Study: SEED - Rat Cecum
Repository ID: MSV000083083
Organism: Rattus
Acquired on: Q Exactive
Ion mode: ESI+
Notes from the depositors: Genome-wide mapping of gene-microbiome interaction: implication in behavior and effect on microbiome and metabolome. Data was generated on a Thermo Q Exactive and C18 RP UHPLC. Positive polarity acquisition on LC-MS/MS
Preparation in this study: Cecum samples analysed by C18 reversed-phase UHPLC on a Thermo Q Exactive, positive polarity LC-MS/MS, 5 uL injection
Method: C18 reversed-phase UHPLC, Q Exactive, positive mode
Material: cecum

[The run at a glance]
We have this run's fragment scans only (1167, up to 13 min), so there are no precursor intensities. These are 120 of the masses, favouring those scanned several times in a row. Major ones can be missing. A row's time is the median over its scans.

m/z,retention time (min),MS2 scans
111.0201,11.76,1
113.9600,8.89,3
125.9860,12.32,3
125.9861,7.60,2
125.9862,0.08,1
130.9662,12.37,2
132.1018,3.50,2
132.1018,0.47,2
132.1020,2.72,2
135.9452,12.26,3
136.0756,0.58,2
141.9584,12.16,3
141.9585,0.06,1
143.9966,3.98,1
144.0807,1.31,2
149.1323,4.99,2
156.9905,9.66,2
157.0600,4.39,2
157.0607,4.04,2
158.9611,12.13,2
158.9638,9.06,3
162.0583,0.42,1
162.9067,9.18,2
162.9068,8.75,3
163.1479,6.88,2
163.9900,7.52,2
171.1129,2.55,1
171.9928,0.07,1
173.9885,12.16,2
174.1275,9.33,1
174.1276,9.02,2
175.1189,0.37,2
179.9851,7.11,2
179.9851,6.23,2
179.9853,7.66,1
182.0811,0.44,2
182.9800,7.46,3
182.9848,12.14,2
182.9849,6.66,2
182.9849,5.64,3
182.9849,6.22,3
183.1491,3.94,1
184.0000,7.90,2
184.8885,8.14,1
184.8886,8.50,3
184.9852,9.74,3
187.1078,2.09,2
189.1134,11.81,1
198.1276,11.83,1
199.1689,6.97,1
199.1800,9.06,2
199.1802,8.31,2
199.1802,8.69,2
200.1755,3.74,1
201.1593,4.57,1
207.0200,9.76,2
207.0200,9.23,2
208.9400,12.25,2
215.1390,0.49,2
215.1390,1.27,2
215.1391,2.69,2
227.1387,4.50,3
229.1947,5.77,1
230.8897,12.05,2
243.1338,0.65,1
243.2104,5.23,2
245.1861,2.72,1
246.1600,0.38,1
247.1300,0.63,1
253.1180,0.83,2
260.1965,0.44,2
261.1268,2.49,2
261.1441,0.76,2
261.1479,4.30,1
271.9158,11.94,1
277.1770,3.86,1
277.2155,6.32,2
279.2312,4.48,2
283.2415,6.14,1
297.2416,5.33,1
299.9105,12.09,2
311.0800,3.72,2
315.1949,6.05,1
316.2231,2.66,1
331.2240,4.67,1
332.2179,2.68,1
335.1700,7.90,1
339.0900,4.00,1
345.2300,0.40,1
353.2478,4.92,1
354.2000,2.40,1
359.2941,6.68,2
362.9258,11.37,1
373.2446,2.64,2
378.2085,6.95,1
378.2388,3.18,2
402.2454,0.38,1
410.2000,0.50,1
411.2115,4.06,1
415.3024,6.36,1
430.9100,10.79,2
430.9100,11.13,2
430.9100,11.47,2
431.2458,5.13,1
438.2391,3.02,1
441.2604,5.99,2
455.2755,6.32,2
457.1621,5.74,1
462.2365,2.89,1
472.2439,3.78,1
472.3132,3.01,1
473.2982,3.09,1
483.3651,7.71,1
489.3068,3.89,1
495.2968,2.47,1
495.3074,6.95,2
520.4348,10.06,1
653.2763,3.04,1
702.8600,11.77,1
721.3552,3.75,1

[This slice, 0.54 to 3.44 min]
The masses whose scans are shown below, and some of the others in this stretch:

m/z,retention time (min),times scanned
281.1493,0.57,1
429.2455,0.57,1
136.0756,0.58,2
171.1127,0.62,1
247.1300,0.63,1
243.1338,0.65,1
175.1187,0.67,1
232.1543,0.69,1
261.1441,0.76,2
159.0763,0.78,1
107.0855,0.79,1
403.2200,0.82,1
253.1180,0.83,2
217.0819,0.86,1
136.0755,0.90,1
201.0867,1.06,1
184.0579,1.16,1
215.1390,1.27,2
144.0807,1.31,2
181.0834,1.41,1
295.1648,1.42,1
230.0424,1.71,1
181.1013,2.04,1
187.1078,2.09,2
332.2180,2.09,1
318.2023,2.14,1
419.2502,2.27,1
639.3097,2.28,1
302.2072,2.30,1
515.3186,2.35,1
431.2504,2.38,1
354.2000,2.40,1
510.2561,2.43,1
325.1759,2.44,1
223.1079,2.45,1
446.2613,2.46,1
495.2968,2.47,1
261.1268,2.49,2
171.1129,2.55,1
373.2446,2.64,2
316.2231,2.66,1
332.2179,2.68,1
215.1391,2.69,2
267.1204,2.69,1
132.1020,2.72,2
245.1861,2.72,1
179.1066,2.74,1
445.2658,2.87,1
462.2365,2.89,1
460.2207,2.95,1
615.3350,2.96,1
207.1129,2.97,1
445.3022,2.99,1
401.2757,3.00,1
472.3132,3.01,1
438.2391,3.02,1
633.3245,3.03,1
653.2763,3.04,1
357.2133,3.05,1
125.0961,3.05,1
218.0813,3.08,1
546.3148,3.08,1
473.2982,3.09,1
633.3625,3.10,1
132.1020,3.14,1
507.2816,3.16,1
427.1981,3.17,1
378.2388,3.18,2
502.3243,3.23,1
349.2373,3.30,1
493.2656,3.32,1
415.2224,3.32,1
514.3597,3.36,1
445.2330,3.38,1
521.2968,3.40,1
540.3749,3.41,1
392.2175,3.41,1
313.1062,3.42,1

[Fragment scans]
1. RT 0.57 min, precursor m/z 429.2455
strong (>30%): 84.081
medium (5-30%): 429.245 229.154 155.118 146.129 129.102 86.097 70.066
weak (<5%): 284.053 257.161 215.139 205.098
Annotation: Ion formula probably C18H33N6O6+. The call may need more than this one scan.
Peak formulas, by exact mass:
429.245: C18H33N6O6+ precursor
229.154: C11H21N2O3+
215.139: C10H19N2O3+
155.118: C8H15N2O+
146.129: C6H16N3O+
129.102: C6H13N2O+
86.097: C5H12N+
84.081: C5H10N+
70.066: C4H8N+

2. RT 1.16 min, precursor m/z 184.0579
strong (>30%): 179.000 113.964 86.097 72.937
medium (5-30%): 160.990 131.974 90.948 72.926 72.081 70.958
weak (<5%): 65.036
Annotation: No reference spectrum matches. No formula scored well. Low-mass fragments fit 72.081 C4H10N+.

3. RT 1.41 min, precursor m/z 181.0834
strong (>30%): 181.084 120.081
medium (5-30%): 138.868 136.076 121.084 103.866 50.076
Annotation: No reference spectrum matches. No formula scored well. Low-mass fragments fit 136.076 C8H10NO+.

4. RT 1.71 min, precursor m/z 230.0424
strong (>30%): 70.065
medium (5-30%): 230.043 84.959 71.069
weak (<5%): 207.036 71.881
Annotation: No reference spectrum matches. Formula candidates: C5H13NO7P+, score 0.20. Low-mass fragments fit 70.065 C4H8N+.

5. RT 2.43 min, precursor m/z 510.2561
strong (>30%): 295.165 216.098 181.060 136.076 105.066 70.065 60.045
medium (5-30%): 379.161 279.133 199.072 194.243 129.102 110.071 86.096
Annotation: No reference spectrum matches. No formula scored well. Low-mass fragments fit 136.076 C8H10NO+, 110.071 C5H8N3+, 105.066 C3H9N2O2+, 86.096 C5H12N+, 70.065 C4H8N+, 60.045 C2H6NO+.

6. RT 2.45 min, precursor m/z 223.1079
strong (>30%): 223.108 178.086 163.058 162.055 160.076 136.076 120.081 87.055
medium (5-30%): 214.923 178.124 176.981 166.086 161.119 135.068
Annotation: Ion formula probably C11H15N2O3+.
Peak formulas, by exact mass:
223.108: C11H15N2O3+ precursor
178.086: C10H12NO2+ (loss of CH3NO)
166.086: C9H12NO2+ (loss of C2H3NO)
162.055: C9H8NO2+ (loss of C2H7NO)
160.076: C10H10NO+ (loss of CH5NO2)
136.076: C8H10NO+ (loss of C3H5NO2)
120.081: C8H10N+
87.055: C3H7N2O+

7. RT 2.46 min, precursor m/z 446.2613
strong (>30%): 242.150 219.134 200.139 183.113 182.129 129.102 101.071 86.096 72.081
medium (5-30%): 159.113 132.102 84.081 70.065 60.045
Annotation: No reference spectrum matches. Formula candidates: C19H36N5O7+, score 0.26. Low-mass fragments fit 159.113 C7H15N2O2+, 132.102 C6H14NO2+, 129.102 C6H13N2O+, 101.071 C4H9N2O+, 86.096 C5H12N+, 84.081 C5H10N+, 72.081 C4H10N+, 70.065 C4H8N+, 60.045 C2H6NO+.

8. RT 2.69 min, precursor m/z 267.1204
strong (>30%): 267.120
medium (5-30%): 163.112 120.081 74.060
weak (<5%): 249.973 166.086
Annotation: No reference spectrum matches. No formula scored well. Low-mass fragments fit 120.081 C8H10N+, 74.060 C3H8NO+.

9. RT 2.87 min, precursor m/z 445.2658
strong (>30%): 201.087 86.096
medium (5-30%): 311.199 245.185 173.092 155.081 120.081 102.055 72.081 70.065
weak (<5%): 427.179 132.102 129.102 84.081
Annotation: Ion C20H37N4O7+, likely [M+H]+ of C20H36N4O7; structure open. Class: Polypeptides.
Peak formulas, by exact mass:
245.185: C12H25N2O3+
201.087: C8H13N2O4+
173.092: C7H13N2O3+
155.081: C7H11N2O2+
132.102: C6H14NO2+
129.102: C6H13N2O+
120.081: C8H10N+
102.055: C4H8NO2+
86.096: C5H12N+
84.081: C5H10N+
72.081: C4H10N+
70.065: C4H8N+

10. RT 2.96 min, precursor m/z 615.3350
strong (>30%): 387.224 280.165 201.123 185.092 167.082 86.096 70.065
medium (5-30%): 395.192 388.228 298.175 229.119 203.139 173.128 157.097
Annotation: Ion C27H47N6O10+, likely [M+H]+ of C27H46N6O10; structure open.
Peak formulas, by exact mass:
298.175: C14H24N3O4+
280.165: C14H22N3O3+
203.139: C9H19N2O3+
201.123: C9H17N2O3+
185.092: C8H13N2O3+
173.128: C8H17N2O2+
167.082: C8H11N2O2+
157.097: C7H13N2O2+
86.096: C5H12N+
70.065: C4H8N+

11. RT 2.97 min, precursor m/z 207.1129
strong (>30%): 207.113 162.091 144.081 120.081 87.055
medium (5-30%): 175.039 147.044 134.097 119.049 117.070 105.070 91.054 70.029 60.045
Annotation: Composition C11H15N2O2+; not identified further. Possibly formed in the source.
Peak formulas, by exact mass:
207.113: C11H15N2O2+ precursor
162.091: C10H12NO+ (loss of CH3NO)
147.044: C9H7O2+ (loss of C2H8N2)
144.081: C10H10N+ (loss of CH5NO2)
134.097: C9H12N+ (loss of C2H3NO2)
120.081: C8H10N+ (loss of C3H5NO2)
119.049: C8H7O+ (loss of C3H8N2O)
117.070: C9H9+ (loss of C2H6N2O2)
105.070: C8H9+
91.054: C7H7+
87.055: C3H7N2O+
70.029: C3H4NO+
60.045: C2H6NO+

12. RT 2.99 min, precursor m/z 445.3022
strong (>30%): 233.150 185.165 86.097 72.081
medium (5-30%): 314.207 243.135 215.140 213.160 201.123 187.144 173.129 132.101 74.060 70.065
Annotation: Ion C21H41N4O6+, likely [M+H]+ of C21H40N4O6; structure open.
Peak formulas, by exact mass:
314.207: C15H28N3O4+
233.150: C10H21N2O4+
215.140: C10H19N2O3+
213.160: C11H21N2O2+
201.123: C9H17N2O3+
187.144: C9H19N2O2+
185.165: C10H21N2O+
173.129: C8H17N2O2+
132.101: C6H14NO2+
86.097: C5H12N+
74.060: C3H8NO+
72.081: C4H10N+
70.065: C4H8N+

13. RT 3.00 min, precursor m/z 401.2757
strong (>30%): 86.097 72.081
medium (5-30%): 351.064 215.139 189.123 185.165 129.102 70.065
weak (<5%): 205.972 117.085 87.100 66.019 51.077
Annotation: Ion C19H37N4O5+, likely [M+H]+ of C19H36N4O5; structure open.
Peak formulas, by exact mass:
215.139: C10H19N2O3+
189.123: C8H17N2O3+
185.165: C10H21N2O+
129.102: C6H13N2O+
86.097: C5H12N+
72.081: C4H10N+
70.065: C4H8N+

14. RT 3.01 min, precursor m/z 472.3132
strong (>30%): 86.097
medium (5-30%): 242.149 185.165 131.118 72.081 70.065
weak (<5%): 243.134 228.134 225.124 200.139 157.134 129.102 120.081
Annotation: Composition C22H42N5O6+; not identified further.
Peak formulas, by exact mass:
243.134: C11H19N2O4+
242.149: C11H20N3O3+
225.124: C11H17N2O3+
185.165: C10H21N2O+
131.118: C6H15N2O+
129.102: C6H13N2O+
86.097: C5H12N+
72.081: C4H10N+
70.065: C4H8N+

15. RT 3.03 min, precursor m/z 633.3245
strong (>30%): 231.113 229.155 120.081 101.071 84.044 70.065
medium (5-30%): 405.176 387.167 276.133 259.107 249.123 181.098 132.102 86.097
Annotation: Ion C30H45N6O9+, likely [M+H]+ of C30H44N6O9; structure open.
Peak formulas, by exact mass:
405.176: C19H25N4O6+
259.107: C14H15N2O3+
249.123: C13H17N2O3+
231.113: C13H15N2O2+
229.155: C11H21N2O3+
181.098: C9H13N2O2+
132.102: C6H14NO2+
120.081: C8H10N+
101.071: C4H9N2O+
86.097: C5H12N+
84.044: C4H6NO+
70.065: C4H8N+

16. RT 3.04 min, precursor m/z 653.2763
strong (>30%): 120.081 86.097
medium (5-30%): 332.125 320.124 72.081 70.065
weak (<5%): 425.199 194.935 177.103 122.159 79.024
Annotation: Ion C28H41N6O12+, likely [M+H]+ of C28H40N6O12; structure open.
Peak formulas, by exact mass:
332.125: C16H18N3O5+
320.124: C15H18N3O5+
177.103: C10H13N2O+
120.081: C8H10N+
86.097: C5H12N+
72.081: C4H10N+
70.065: C4H8N+

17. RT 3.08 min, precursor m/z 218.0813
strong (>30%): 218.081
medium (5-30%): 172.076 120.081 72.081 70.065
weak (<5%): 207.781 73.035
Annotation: Ion C12H12NO3+, likely [M+H]+ of C12H11NO3; structure open.
Peak formulas, by exact mass:
218.081: C12H12NO3+ precursor
172.076: C11H10NO+ (loss of CH2O2)
120.081: C8H10N+ (loss of C4H2O3)
70.065: C4H8N+

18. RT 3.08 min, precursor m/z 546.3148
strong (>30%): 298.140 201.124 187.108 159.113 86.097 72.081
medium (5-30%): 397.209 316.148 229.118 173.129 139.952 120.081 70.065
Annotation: Ion C24H44N5O9+, likely [M+H]+ of C24H43N5O9; structure open.
Peak formulas, by exact mass:
397.209: C18H29N4O6+
298.140: C13H20N3O5+
229.118: C10H17N2O4+
201.124: C9H17N2O3+
187.108: C8H15N2O3+
173.129: C8H17N2O2+
159.113: C7H15N2O2+
120.081: C8H10N+
86.097: C5H12N+
72.081: C4H10N+
70.065: C4H8N+

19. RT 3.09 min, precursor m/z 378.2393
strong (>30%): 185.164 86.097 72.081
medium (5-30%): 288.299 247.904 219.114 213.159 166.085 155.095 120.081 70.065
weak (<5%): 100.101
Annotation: Ion C20H32N3O4+, likely [M+H]+ of C20H31N3O4; structure open.
Chance of each structure for C20H31N3O4 [M+H]+:
44% Ile-Val-Phe, CCC(C)C(N)C(=O)NC(C(=O)NC(Cc1ccccc1)C(=O)O)C(C)C
4% Leu-Val-Phe, CC(C)CC(N)C(=O)NC(C(=O)NC(Cc1ccccc1)C(=O)O)C(C)C
3% Val-Ile-Phe, CCC(C)C(NC(=O)C(N)C(C)C)C(=O)NC(Cc1ccccc1)C(=O)O
49% something else
Peak formulas, by exact mass:
213.159: C11H21N2O2+
185.164: C10H21N2O+
120.081: C8H10N+
86.097: C5H12N+
72.081: C4H10N+
70.065: C4H8N+

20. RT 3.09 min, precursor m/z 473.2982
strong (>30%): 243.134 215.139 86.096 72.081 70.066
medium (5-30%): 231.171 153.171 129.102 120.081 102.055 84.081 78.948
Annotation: Composition C22H41N4O7+; not identified further.
Peak formulas, by exact mass:
243.134: C11H19N2O4+
231.171: C11H23N2O3+
215.139: C10H19N2O3+
129.102: C6H13N2O+
120.081: C8H10N+
102.055: C4H8NO2+
86.096: C5H12N+
84.081: C5H10N+
72.081: C4H10N+
70.066: C4H8N+

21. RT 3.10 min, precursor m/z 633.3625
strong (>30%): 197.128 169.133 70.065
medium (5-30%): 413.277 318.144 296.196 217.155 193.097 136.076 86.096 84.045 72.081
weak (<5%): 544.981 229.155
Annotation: Ion C31H49N6O8+, likely [M+H]+ of C31H48N6O8; structure open. Class: Polypeptides.
Chance of each structure for C31H48N6O8 [M+H]+:
22% CC(C)C(NC(=O)C(NC(=O)C(NC(=O)C1CCCN1C(=O)C(Cc1ccc(O)cc1)NC(=O)CN)C(C)C)C(C)C)C(=O)O (in silico)
78% something else
Peak formulas, by exact mass:
413.277: C20H37N4O5+
318.144: C16H20N3O4+
296.196: C15H26N3O3+
229.155: C11H21N2O3+
217.155: C10H21N2O3+
197.128: C10H17N2O2+
193.097: C10H13N2O2+
169.133: C9H17N2O+
136.076: C8H10NO+
86.096: C5H12N+
84.045: C4H6NO+
72.081: C4H10N+
70.065: C4H8N+

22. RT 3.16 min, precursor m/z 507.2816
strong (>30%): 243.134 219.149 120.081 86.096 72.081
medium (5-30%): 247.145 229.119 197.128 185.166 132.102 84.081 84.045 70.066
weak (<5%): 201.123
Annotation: Ion C25H39N4O7+, likely [M+H]+ of C25H38N4O7; structure open.
Peak formulas, by exact mass:
247.145: C14H19N2O2+
243.134: C11H19N2O4+
229.119: C10H17N2O4+
219.149: C13H19N2O+
201.123: C9H17N2O3+
197.128: C10H17N2O2+
185.166: C10H21N2O+
132.102: C6H14NO2+
120.081: C8H10N+
86.096: C5H12N+
84.081: C5H10N+
84.045: C4H6NO+
72.081: C4H10N+
70.066: C4H8N+

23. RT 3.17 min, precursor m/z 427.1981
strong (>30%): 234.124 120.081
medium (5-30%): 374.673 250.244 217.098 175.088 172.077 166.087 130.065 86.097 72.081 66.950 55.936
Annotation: [M+H]+ of C22H26N4O5; probably Asn-Phe-Phe, NC(=O)CC(N)C(=O)NC(Cc1ccccc1)C(=O)NC(Cc1ccccc1)C(=O)O or a near isomer.
Peak formulas, by exact mass:
234.124: C12H16N3O2+
166.087: C9H12NO2+
130.065: C9H8N+
120.081: C8H10N+
86.097: C5H12N+
72.081: C4H10N+

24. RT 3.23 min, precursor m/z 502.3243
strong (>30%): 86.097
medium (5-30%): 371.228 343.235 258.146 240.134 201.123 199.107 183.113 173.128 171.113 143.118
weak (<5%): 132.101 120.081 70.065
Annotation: Ion C23H44N5O7+, likely [M+H]+ of C23H43N5O7; structure open.
Peak formulas, by exact mass:
371.228: C17H31N4O5+
343.235: C16H31N4O4+
258.146: C11H20N3O4+
240.134: C11H18N3O3+
201.123: C9H17N2O3+
199.107: C9H15N2O3+
183.113: C9H15N2O2+
173.128: C8H17N2O2+
171.113: C8H15N2O2+
143.118: C7H15N2O+
132.101: C6H14NO2+
120.081: C8H10N+
86.097: C5H12N+
70.065: C4H8N+

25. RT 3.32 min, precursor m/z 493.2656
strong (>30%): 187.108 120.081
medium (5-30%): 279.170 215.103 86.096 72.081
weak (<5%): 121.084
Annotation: Ion C24H37N4O7+, likely [M+H]+ of C24H36N4O7; structure open.
Peak formulas, by exact mass:
279.170: C15H23N2O3+
215.103: C9H15N2O4+
187.108: C8H15N2O3+
120.081: C8H10N+
86.096: C5H12N+
72.081: C4H10N+

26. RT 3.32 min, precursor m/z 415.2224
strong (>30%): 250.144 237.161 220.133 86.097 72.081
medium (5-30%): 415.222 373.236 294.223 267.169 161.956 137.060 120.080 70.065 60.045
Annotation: Ion C23H31N2O5+, likely [M+H]+ of C23H30N2O5; structure open.
Chance of each structure for C23H30N2O5 [M+H]+:
21% COc1cc(CCC(=O)NCCCCNC(=O)CCc2ccc(O)cc2)ccc1O (in silico)
79% something else
Peak formulas, by exact mass:
415.222: C23H31N2O5+ precursor
267.169: C14H23N2O3+
250.144: C14H20NO3+
237.161: C13H21N2O2+
220.133: C13H18NO2+
137.060: C8H9O2+
120.080: C8H10N+
86.097: C5H12N+
72.081: C4H10N+
70.065: C4H8N+
60.045: C2H6NO+

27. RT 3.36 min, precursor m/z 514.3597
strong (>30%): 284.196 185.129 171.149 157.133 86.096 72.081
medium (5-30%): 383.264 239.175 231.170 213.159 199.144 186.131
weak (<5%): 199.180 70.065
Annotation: Ion C25H48N5O6+, likely [M+H]+ of C25H47N5O6; structure open.
Peak formulas, by exact mass:
383.264: C19H35N4O4+
284.196: C14H26N3O3+
239.175: C13H23N2O2+
231.170: C11H23N2O3+
213.159: C11H21N2O2+
199.180: C11H23N2O+
199.144: C10H19N2O2+
185.129: C9H17N2O2+
171.149: C9H19N2O+
157.133: C8H17N2O+
86.096: C5H12N+
72.081: C4H10N+
70.065: C4H8N+

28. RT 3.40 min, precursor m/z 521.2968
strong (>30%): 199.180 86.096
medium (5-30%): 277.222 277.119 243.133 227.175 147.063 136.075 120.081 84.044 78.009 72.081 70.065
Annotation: Composition C26H41N4O7+; not identified further.
Peak formulas, by exact mass:
277.119: C14H17N2O4+
243.133: C11H19N2O4+
227.175: C12H23N2O2+
199.180: C11H23N2O+
136.075: C8H10NO+
120.081: C8H10N+
86.096: C5H12N+
84.044: C4H6NO+
78.009: C3N3+
72.081: C4H10N+
70.065: C4H8N+

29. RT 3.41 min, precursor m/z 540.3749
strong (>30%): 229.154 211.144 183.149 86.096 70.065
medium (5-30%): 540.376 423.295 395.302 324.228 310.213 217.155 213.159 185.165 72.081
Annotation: Ion C27H50N5O6+, likely [M+H]+ of C27H49N5O6; structure open.
Peak formulas, by exact mass:
540.376: C27H50N5O6+ precursor
423.295: C22H39N4O4+
395.302: C21H39N4O3+
324.228: C17H30N3O3+
310.213: C16H28N3O3+
229.154: C11H21N2O3+
217.155: C10H21N2O3+
213.159: C11H21N2O2+
211.144: C11H19N2O2+
185.165: C10H21N2O+
183.149: C10H19N2O+
86.096: C5H12N+
72.081: C4H10N+
70.065: C4H8N+

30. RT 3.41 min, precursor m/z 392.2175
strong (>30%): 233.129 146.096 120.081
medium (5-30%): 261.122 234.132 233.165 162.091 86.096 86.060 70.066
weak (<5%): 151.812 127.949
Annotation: Ion C20H30N3O5+, likely [M+H]+ of C20H29N3O5; structure open.
Peak formulas, by exact mass:
261.122: C14H17N2O3+
233.165: C14H21N2O+
233.129: C13H17N2O2+
162.091: C10H12NO+
146.096: C10H12N+
120.081: C8H10N+
86.096: C5H12N+
86.060: C4H8NO+
70.066: C4H8N+

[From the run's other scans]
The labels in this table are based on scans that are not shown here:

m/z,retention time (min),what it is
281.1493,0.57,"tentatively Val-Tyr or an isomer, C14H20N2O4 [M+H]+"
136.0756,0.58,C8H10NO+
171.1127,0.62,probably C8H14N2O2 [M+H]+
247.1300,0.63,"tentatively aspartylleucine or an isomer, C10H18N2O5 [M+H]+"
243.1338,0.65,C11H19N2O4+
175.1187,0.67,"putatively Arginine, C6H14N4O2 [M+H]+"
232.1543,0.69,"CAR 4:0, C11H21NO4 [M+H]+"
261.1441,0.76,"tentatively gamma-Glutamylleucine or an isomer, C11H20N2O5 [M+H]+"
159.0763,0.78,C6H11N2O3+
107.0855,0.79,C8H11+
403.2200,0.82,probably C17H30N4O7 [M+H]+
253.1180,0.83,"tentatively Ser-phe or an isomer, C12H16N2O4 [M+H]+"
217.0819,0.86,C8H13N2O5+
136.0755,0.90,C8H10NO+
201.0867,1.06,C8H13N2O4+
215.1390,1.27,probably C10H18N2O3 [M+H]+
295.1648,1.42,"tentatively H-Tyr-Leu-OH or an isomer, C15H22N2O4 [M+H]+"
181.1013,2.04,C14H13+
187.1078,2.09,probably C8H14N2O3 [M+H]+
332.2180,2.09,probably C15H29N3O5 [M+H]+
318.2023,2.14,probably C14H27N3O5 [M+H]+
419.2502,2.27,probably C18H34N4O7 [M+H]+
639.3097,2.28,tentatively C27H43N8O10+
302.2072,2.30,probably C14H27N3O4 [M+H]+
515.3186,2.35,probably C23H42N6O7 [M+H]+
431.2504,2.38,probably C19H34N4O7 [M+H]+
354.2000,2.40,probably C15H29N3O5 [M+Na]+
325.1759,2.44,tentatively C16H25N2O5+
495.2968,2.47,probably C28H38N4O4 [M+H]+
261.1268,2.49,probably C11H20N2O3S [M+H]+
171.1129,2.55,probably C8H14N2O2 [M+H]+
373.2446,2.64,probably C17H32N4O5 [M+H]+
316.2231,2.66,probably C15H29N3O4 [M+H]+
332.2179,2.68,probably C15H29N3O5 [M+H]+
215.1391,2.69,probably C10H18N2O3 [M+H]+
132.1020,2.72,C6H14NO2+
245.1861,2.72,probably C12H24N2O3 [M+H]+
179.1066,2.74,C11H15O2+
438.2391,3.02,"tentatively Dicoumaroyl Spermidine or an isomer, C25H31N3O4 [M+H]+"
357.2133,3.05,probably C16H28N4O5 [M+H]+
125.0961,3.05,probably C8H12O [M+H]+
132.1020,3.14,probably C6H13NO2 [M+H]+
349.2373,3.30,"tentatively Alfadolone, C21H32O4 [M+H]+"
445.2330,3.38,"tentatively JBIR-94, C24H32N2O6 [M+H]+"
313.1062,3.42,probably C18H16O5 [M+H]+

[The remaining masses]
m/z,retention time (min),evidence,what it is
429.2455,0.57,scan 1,tentatively C18H33N6O6+
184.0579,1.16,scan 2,no label
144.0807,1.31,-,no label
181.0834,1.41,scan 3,no label
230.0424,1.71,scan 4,no label
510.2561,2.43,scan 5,no label
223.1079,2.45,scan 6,tentatively C11H15N2O3+
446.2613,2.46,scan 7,no label
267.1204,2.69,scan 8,no label
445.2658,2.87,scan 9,probably C20H36N4O7 [M+H]+
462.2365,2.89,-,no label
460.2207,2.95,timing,probably [M+Na]+ of the molecule that gives 438.2391 (tentatively Dicoumaroyl Spermidine or an isomer)
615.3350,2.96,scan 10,probably C27H46N6O10 [M+H]+
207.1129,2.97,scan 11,C11H15N2O2+
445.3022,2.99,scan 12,probably C21H40N4O6 [M+H]+
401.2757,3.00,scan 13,probably C19H36N4O5 [M+H]+
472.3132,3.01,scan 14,C22H42N5O6+
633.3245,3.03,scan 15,probably C30H44N6O9 [M+H]+
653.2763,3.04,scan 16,probably C28H40N6O12 [M+H]+
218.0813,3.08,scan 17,probably C12H11NO3 [M+H]+
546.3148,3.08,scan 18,probably C24H43N5O9 [M+H]+
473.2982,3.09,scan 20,C22H41N4O7+
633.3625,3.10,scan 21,probably C31H48N6O8 [M+H]+
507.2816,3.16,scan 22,probably C25H38N4O7 [M+H]+
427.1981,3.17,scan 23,"likely Asn-Phe-Phe or an isomer, C22H26N4O5 [M+H]+"
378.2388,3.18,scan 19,probably C20H31N3O4 [M+H]+
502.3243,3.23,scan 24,probably C23H43N5O7 [M+H]+
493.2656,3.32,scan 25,probably C24H36N4O7 [M+H]+
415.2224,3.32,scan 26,probably C23H30N2O5 [M+H]+
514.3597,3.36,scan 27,probably C25H47N5O6 [M+H]+
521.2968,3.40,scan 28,C26H41N4O7+
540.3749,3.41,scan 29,probably C27H49N5O6 [M+H]+
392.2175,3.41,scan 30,probably C20H29N3O5 [M+H]+

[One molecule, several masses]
- At 3.02 min, 2 masses probably come from one molecule, tentatively Dicoumaroyl Spermidine or an isomer (C25H31N3O4): 438.2391 [M+H]+ and 460.2207 [M+Na]+.